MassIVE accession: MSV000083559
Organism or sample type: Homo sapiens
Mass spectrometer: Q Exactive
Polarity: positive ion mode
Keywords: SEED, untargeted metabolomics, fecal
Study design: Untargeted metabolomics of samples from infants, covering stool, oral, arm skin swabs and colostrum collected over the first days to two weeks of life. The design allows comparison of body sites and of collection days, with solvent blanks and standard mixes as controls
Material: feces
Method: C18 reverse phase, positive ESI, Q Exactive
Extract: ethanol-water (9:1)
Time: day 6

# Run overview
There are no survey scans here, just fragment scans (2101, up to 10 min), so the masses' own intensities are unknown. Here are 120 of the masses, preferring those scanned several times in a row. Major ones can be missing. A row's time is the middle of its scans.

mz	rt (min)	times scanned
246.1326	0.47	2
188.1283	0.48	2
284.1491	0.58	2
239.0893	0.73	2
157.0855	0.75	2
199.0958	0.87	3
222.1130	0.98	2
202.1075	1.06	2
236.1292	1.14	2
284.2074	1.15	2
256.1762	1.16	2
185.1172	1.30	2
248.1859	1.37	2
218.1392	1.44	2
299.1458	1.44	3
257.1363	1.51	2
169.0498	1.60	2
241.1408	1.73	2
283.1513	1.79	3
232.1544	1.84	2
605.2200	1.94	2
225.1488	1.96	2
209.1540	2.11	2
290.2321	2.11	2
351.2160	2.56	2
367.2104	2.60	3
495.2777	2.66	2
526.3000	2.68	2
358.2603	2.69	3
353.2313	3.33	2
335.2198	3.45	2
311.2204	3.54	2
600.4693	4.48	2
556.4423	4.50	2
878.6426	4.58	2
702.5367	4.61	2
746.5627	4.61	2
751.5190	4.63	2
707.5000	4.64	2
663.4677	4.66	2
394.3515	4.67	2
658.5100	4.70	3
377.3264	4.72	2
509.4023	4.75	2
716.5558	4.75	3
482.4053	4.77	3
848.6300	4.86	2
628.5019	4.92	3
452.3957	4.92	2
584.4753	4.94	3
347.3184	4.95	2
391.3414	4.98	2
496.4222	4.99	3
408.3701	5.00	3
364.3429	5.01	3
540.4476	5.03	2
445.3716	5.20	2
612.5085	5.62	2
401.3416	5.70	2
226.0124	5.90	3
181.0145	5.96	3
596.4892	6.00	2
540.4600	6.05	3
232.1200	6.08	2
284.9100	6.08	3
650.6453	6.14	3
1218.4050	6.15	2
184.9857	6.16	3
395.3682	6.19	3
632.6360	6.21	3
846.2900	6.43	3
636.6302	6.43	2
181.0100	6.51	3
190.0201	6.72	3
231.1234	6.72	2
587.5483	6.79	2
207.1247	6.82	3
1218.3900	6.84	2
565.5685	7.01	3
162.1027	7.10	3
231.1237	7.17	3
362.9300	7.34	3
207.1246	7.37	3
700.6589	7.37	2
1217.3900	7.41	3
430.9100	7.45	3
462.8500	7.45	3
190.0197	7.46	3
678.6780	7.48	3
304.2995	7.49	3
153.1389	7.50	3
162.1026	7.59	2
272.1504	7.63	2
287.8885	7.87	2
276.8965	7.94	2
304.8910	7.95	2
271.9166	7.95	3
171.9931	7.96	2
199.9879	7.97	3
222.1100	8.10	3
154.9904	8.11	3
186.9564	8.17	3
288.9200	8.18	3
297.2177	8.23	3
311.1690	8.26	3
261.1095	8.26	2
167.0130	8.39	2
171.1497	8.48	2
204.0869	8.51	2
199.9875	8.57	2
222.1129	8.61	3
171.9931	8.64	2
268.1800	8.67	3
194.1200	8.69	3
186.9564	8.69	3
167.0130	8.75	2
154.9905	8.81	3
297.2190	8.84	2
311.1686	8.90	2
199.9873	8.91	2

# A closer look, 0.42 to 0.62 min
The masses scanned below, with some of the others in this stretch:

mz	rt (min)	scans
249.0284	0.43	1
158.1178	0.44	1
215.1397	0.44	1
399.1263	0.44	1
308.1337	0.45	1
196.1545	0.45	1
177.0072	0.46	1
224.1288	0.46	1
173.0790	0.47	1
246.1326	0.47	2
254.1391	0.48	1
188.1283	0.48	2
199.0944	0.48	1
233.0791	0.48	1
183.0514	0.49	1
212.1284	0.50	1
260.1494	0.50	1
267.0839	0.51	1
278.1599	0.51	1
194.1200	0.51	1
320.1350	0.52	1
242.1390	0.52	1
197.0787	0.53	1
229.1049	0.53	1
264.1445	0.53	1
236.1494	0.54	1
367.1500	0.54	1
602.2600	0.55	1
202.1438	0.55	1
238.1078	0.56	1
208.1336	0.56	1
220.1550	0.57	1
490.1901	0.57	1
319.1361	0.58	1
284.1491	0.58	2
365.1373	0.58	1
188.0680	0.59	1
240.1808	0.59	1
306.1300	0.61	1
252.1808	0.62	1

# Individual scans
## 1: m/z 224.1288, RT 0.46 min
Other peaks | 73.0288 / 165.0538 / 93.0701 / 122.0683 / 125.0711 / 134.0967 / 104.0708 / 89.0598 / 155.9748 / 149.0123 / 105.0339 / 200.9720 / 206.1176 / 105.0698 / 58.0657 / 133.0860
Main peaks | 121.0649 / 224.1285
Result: The ion is C12H18NO3+. (p = 0.99).
Fragment ions:
  224.1285 = precursor
  134.0967 = C9H12N+ (loss of C3H6O3)
  121.0649 = C8H9O+
  105.0339 = C7H5O+
  104.0708 = C4H10NO2+
  93.0701 = C7H9+
  73.0288 = C3H5O2+

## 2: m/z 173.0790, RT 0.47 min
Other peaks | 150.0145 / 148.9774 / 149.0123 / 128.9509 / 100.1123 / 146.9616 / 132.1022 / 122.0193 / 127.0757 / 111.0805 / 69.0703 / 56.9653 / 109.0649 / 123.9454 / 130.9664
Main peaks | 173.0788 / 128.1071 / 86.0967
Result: No annotation.

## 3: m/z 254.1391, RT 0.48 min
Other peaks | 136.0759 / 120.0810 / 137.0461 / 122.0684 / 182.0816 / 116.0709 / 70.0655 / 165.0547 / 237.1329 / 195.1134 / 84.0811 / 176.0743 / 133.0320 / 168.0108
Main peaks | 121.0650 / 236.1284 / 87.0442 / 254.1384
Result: C13H20NO4+; most likely C13H19NO4 as [M+H]+. No structure assigned. (p = 0.92). Class: Phenols.
Fragment ions:
  254.1384 = precursor
  236.1284 = C13H18NO3+ (loss of H2O)
  182.0816 = C9H12NO3+ (loss of C4H8O)
  165.0547 = C9H9O3+ (loss of C4H11NO)
  136.0759 = C8H10NO+
  121.0650 = C8H9O+
  120.0810 = C8H10N+
  116.0709 = C5H10NO2+
  87.0442 = C4H7O2+
  70.0655 = C4H8N+

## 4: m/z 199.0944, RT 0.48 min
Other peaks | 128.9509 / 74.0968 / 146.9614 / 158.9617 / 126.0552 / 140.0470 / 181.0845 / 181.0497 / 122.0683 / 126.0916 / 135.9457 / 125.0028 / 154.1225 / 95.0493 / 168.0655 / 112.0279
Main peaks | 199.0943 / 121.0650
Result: Ion formula probably C8H16NaO4+. A better scan would help confirm this.

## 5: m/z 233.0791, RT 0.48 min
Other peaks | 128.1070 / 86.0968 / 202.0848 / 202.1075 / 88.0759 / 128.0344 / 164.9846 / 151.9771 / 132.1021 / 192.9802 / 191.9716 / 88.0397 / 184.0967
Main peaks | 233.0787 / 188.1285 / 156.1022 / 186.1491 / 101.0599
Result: By mass alone: 88.0759 C4H10NO+, 88.0397 C3H6NO2+, 86.0968 C5H12N+.

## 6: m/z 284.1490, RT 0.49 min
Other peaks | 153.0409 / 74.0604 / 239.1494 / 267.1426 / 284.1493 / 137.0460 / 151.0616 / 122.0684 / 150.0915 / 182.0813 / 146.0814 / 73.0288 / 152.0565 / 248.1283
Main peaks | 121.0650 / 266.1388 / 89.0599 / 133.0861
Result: C14H22NO5+; most likely C14H21NO5 as [M+H]+. No structure assigned. (p = 0.72).
Fragment ions:
  284.1493 = precursor
  266.1388 = C14H20NO4+ (loss of H2O)
  248.1283 = C14H18NO3+ (loss of 2 H2O)
  182.0813 = C9H12NO3+
  152.0565 = C4H10NO5+
  150.0915 = C9H12NO+
  146.0814 = C6H12NO3+
  133.0861 = C6H13O3+
  121.0650 = C8H9O+
  89.0599 = C4H9O2+
  74.0604 = C3H8NO+
  73.0288 = C3H5O2+

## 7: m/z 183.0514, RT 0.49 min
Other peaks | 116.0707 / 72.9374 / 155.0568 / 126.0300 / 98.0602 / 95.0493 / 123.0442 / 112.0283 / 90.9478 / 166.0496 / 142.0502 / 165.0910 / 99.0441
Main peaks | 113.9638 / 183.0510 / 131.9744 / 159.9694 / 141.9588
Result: Ion formula probably C6H7N4O3+. A better scan would help confirm this. Much of the strong signal is not assigned to this ion.

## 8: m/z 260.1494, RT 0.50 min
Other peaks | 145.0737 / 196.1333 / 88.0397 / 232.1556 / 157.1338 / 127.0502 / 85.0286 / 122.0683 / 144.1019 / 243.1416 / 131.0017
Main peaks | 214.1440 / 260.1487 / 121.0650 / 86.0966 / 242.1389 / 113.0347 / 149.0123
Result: The ion is C12H22NO5+. (p = 1.00). Class: Carboxylic acids and derivatives.
Fragment ions:
  260.1487 = precursor
  242.1389 = C12H20NO4+ (loss of H2O)
  232.1556 = C11H22NO4+ (loss of CO)
  214.1440 = C11H20NO3+ (loss of CH2O2)
  196.1333 = C11H18NO2+ (loss of CH2O2 + H2O)
  144.1019 = C7H14NO2+
  121.0650 = C8H9O+
  88.0397 = C3H6NO2+
  86.0966 = C5H12N+
  85.0286 = C4H5O2+

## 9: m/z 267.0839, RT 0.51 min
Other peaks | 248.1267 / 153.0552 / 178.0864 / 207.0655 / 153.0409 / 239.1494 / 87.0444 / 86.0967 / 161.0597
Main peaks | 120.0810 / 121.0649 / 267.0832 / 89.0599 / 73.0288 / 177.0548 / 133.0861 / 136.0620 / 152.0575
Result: By mass alone: 153.0552 C8H9O3+, 120.0810 C8H10N+, 89.0599 C4H9O2+, 87.0444 C4H7O2+, 86.0967 C5H12N+, 73.0288 C3H5O2+.

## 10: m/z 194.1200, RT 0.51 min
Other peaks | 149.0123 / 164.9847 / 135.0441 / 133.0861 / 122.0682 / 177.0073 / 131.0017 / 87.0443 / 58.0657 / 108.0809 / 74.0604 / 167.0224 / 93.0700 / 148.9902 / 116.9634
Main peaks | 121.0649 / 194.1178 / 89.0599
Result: The ion is C11H16NO2+. (p = 0.92).
Fragment ions:
  194.1178 = precursor
  135.0441 = C8H7O2+ (loss of C3H9N)
  121.0649 = C8H9O+ (loss of C3H7NO)
  87.0443 = C4H7O2+
  58.0657 = C3H8N+

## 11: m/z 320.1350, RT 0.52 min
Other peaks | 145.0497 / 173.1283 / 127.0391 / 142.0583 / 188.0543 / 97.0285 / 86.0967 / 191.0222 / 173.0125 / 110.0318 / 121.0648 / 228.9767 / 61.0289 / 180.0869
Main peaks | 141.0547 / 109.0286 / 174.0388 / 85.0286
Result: C13H22NO8+; most likely C13H18O8 as [M+NH4]+. No structure assigned. (p = 0.96). Class: Organooxygen compounds.
Chance of each structure for C13H18O8 [M+NH4]+:
  Methoxybenzenediol + O-Hex, COc1cc(O)ccc1OC1OC(CO)C(O)C(O)C1O (0.26)
  COc1cc(O)cc(OC2OC(CO)C(O)C(O)C2O)c1 (0.13)
  Tachioside, COc1cc(OC2OC(CO)C(O)C(O)C2O)ccc1O (0.12)
  COc1ccc(O)c(OC2OC(CO)C(O)C(O)C2O)c1 (0.07)
  COc1c(O)cccc1OC1OC(CO)C(O)C(O)C1O (0.06)
  other (0.36)
Fragment ions:
  145.0497 = C6H9O4+
  141.0547 = C7H9O3+
  127.0391 = C6H7O3+
  109.0286 = C6H5O2+
  97.0285 = C5H5O2+
  85.0286 = C4H5O2+

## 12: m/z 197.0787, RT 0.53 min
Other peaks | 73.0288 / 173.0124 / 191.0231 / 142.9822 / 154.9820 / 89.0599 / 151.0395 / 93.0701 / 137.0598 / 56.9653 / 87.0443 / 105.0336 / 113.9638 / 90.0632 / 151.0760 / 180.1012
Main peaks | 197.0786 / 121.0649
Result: C8H14NaO4+; most likely C8H14O4 as [M+Na]+. No structure assigned. (p = 0.78).
Fragment ions:
  197.0786 = precursor
  137.0598 = C8H9O2+
  121.0649 = C8H9O+
  105.0336 = C7H5O+
  93.0701 = C7H9+
  89.0599 = C4H9O2+
  87.0443 = C4H7O2+
  73.0288 = C3H5O2+

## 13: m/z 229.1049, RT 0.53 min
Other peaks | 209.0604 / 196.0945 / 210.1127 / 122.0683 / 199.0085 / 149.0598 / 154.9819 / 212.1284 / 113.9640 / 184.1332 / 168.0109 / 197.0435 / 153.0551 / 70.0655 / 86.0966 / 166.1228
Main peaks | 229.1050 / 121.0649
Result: Ion formula probably C9H18NaO5+. A better scan would help confirm this. (p = 0.67).
Fragment ions:
  229.1050 = precursor
  121.0649 = C8H9O+

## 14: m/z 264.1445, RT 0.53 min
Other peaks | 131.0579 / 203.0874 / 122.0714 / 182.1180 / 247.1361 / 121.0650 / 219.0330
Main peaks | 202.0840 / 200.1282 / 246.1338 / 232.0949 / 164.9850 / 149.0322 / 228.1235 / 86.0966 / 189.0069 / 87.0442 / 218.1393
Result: Ion formula probably C11H22NO6+. (p = 0.87). Class: Carboxylic acids and derivatives.
Fragment ions:
  246.1338 = C11H20NO5+ (loss of H2O)
  228.1235 = C11H18NO4+ (loss of 2 H2O)
  218.1393 = C10H20NO4+ (loss of CH2O2)
  200.1282 = C10H18NO3+ (loss of CH2O2 + H2O)
  182.1180 = C10H16NO2+
  121.0650 = C8H9O+
  87.0442 = C4H7O2+
  86.0966 = C5H12N+

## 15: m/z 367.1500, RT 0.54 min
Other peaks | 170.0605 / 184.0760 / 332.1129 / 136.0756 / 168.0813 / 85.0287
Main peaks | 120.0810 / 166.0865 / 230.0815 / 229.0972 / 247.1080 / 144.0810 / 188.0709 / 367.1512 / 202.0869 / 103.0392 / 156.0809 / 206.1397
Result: C17H23N2O7+; most likely C17H22N2O7 as [M+H]+. No structure assigned. (p = 0.76).
Chance of each structure for C17H22N2O7 [M+H]+:
  Tryptophan 2-C-mannoside, NC(Cc1c(C2OC(CO)C(O)C(O)C2O)[nH]c2ccccc12)C(=O)O (0.28)
  1-beta-D-Glucopyranosyl-L-tryptophan, NC(Cc1cn(C2OC(CO)C(O)C(O)C2O)c2ccccc12)C(=O)O (0.07)
  other (0.65)
Fragment ions:
  367.1512 = precursor
  332.1129 = C17H18NO6+ (loss of H2O + NH3)
  247.1080 = C13H15N2O3+
  230.0815 = C13H12NO3+
  229.0972 = C13H13N2O2+
  202.0869 = C12H12NO2+
  188.0709 = C11H10NO2+
  184.0760 = C12H10NO+
  170.0605 = C11H8NO+
  168.0813 = C12H10N+
  166.0865 = C9H12NO2+
  156.0809 = C11H10N+
  144.0810 = C10H10N+
  136.0756 = C8H10NO+
  120.0810 = C8H10N+
  103.0392 = C4H7O3+
  85.0287 = C4H5O2+

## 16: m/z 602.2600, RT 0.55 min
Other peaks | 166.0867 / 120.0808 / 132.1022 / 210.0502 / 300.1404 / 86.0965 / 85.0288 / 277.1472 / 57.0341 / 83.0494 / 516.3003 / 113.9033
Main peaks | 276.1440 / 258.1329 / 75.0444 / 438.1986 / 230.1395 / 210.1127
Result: By mass alone: 132.1022 C6H14NO2+, 120.0808 C8H10N+, 86.0965 C5H12N+, 85.0288 C4H5O2+, 83.0494 C5H7O+, 75.0444 C3H7O2+, 57.0341 C3H5O+. Formula candidates: C31H40NO11+ 0.37.

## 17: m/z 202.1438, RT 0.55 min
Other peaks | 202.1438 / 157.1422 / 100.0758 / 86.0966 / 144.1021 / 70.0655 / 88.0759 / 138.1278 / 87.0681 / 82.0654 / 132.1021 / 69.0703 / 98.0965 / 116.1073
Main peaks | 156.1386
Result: C10H20NO3+; most likely C10H19NO3 as [M+H]+. No structure assigned. (p = 0.99). Class: Carboxylic acids and derivatives.
Chance of each structure for C10H19NO3 [M+H]+:
  CC(=O)C(C)NC(CC(C)C)C(=O)O (in silico) (0.08)
  CCC(C)C(NC(C)C(C)=O)C(=O)O (in silico) (0.07)
  other (0.85)
Fragment ions:
  202.1438 = precursor
  156.1386 = C9H18NO+ (loss of CH2O2)
  100.0758 = C5H10NO+

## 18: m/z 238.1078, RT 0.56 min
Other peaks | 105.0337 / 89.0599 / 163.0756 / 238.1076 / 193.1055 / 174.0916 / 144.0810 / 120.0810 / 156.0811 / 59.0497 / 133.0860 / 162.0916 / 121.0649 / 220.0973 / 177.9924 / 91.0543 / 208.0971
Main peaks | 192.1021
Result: C12H16NO4+; most likely C12H15NO4 as [M+H]+. No structure assigned. (p = 0.94). Class: Carboxylic acids and derivatives.
Fragment ions:
  238.1076 = precursor
  220.0973 = C12H14NO3+ (loss of H2O)
  208.0971 = C11H14NO3+ (loss of CH2O)
  192.1021 = C11H14NO2+ (loss of CH2O2)
  174.0916 = C11H12NO+ (loss of CH2O2 + H2O)
  163.0756 = C10H11O2+ (loss of C2H5NO2)
  162.0916 = C10H12NO+ (loss of C2H4O3)
  156.0811 = C11H10N+
  144.0810 = C10H10N+ (loss of C2H6O4)
  133.0860 = C6H13O3+
  121.0649 = C8H9O+
  120.0810 = C8H10N+
  105.0337 = C7H5O+
  91.0543 = C7H7+
  89.0599 = C4H9O2+
  59.0497 = C3H7O+

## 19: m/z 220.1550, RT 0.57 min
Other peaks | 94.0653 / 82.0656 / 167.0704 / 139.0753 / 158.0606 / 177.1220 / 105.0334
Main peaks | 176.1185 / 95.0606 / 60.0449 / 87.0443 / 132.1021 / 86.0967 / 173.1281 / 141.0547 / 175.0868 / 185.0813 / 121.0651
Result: The ion is C10H22NO4+. A better scan would help confirm this. Much of the strong signal is not assigned to this ion.

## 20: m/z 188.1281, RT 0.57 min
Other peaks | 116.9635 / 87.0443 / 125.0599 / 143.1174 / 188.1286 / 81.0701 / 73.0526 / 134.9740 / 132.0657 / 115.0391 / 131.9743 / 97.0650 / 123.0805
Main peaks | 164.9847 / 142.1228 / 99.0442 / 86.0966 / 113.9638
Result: The ion is C9H18NO3+. (p = 0.97).
Fragment ions:
  188.1286 = precursor
  142.1228 = C8H16NO+ (loss of CH2O2)
  132.0657 = C5H10NO3+ (loss of C4H8)
  125.0599 = C7H9O2+
  123.0805 = C8H11O+
  115.0391 = C5H7O3+ (loss of C4H11N)
  99.0442 = C5H7O2+ (loss of C4H11NO)
  97.0650 = C6H9O+ (loss of C3H9NO2)
  87.0443 = C4H7O2+
  86.0966 = C5H12N+
  81.0701 = C6H9+

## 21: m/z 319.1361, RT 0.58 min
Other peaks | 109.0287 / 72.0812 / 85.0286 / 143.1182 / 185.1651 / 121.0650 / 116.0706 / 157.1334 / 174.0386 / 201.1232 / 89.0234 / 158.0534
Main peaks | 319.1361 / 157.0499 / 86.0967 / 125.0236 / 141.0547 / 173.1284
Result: By mass alone: 143.1182 C7H15N2O+, 125.0236 C6H5O3+, 116.0706 C5H10NO2+, 109.0287 C6H5O2+, 89.0234 C3H5O3+, 86.0967 C5H12N+, 85.0286 C4H5O2+, 72.0812 C4H10N+.

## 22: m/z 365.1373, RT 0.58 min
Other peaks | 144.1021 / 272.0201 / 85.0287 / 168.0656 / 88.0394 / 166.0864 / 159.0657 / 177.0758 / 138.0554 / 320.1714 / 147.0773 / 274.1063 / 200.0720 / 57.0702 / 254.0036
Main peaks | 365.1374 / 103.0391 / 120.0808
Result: By mass alone: 138.0554 C7H8NO2+, 120.0808 C8H10N+, 103.0391 C4H7O3+, 88.0394 C3H6NO2+, 85.0287 C4H5O2+. Formula candidates: C14H25N2O7S+ 0.13.

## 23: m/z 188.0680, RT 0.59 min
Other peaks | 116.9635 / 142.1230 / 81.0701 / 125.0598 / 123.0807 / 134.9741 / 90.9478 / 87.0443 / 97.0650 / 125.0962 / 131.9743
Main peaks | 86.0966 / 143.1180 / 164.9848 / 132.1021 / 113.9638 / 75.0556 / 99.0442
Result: Ion formula probably C9H11NNaO2+. This ion alone may not settle the call. Much of the strong signal is not assigned to this ion.

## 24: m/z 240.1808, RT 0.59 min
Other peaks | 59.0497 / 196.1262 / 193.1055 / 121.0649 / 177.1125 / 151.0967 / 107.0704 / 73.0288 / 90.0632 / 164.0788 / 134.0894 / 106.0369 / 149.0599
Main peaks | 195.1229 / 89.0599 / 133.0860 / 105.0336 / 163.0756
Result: Likely 3,6,9,12-Tetraoxatetradecan-1-ol, CCOCCOCCOCCOCCO (C10H22O5, [M+NH4]+). (p = 0.71). Class: Organooxygen compounds.
Chance of each structure for C10H22O5 [M+NH4]+:
  3,6,9,12-Tetraoxatetradecan-1-ol, CCOCCOCCOCCOCCO (0.71)
  other (0.29)
Fragment ions:
  195.1229 = C8H19O5+ (loss of C2H7N)
  177.1125 = C8H17O4+
  151.0967 = C6H15O4+ (piece *OCCOCCOCCO)
  121.0649 = C8H9O+
  107.0704 = C4H11O3+ (piece *OCCOCCO)
  89.0599 = C4H9O2+
  73.0288 = C3H5O2+
  59.0497 = C3H7O+

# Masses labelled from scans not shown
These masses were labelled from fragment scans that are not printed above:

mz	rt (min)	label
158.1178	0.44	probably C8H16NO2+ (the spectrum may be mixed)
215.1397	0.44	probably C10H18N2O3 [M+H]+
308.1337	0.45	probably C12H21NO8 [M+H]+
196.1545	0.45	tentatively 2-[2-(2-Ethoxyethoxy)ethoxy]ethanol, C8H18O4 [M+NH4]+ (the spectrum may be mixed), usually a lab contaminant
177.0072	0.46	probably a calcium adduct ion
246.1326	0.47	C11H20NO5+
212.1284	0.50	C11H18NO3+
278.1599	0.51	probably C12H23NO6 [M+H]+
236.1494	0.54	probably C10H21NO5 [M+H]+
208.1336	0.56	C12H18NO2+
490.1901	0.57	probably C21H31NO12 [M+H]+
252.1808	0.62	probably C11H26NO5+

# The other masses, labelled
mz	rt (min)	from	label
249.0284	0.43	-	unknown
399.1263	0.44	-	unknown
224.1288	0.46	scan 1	C12H18NO3+
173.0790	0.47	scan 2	unknown
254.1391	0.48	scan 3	probably C13H19NO4 [M+H]+
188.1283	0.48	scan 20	C9H18NO3+
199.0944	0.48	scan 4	tentatively C8H16NaO4+
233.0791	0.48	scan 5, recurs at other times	unknown (perhaps background, or a peak's tail)
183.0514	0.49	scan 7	tentatively C6H7N4O3+ (the spectrum may be mixed)
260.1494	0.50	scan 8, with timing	probably [M+H-H2O]+ of the molecule that gives 278.1599 (C12H23NO6)
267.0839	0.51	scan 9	unknown
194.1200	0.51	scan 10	C11H16NO2+
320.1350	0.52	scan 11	probably C13H18O8 [M+NH4]+
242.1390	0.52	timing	probably [M+H-2H2O]+ of the molecule that gives 278.1599 (C12H23NO6)
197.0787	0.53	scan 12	probably C8H14O4 [M+Na]+
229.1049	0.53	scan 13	tentatively C9H18NaO5+
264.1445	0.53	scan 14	tentatively C11H22NO6+
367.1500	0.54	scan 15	probably C17H22N2O7 [M+H]+
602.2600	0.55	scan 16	unknown
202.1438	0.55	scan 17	probably C10H19NO3 [M+H]+
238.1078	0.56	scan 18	probably C12H15NO4 [M+H]+
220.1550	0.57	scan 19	probably C10H22NO4+ (the spectrum may be mixed)
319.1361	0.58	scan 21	unknown
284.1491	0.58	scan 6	probably C14H21NO5 [M+H]+
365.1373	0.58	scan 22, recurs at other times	unknown (perhaps background, or a peak's tail)
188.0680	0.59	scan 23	tentatively C9H11NNaO2+ (the spectrum may be mixed)
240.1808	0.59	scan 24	likely 3,6,9,12-Tetraoxatetradecan-1-ol, C10H22O5 [M+NH4]+, usually a lab contaminant
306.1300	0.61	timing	probably [M+Na]+ of the molecule that gives 284.1491 (C14H21NO5)

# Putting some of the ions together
- At 0.51 min, 3 masses probably come from one molecule, C12H23NO6: 278.1599 [M+H]+, 260.1494 [M+H-H2O]+ and 242.1390 [M+H-2H2O]+.
- At 0.58 min, 2 masses probably come from one molecule, C14H21NO5: 284.1491 [M+H]+ and 306.1300 [M+Na]+.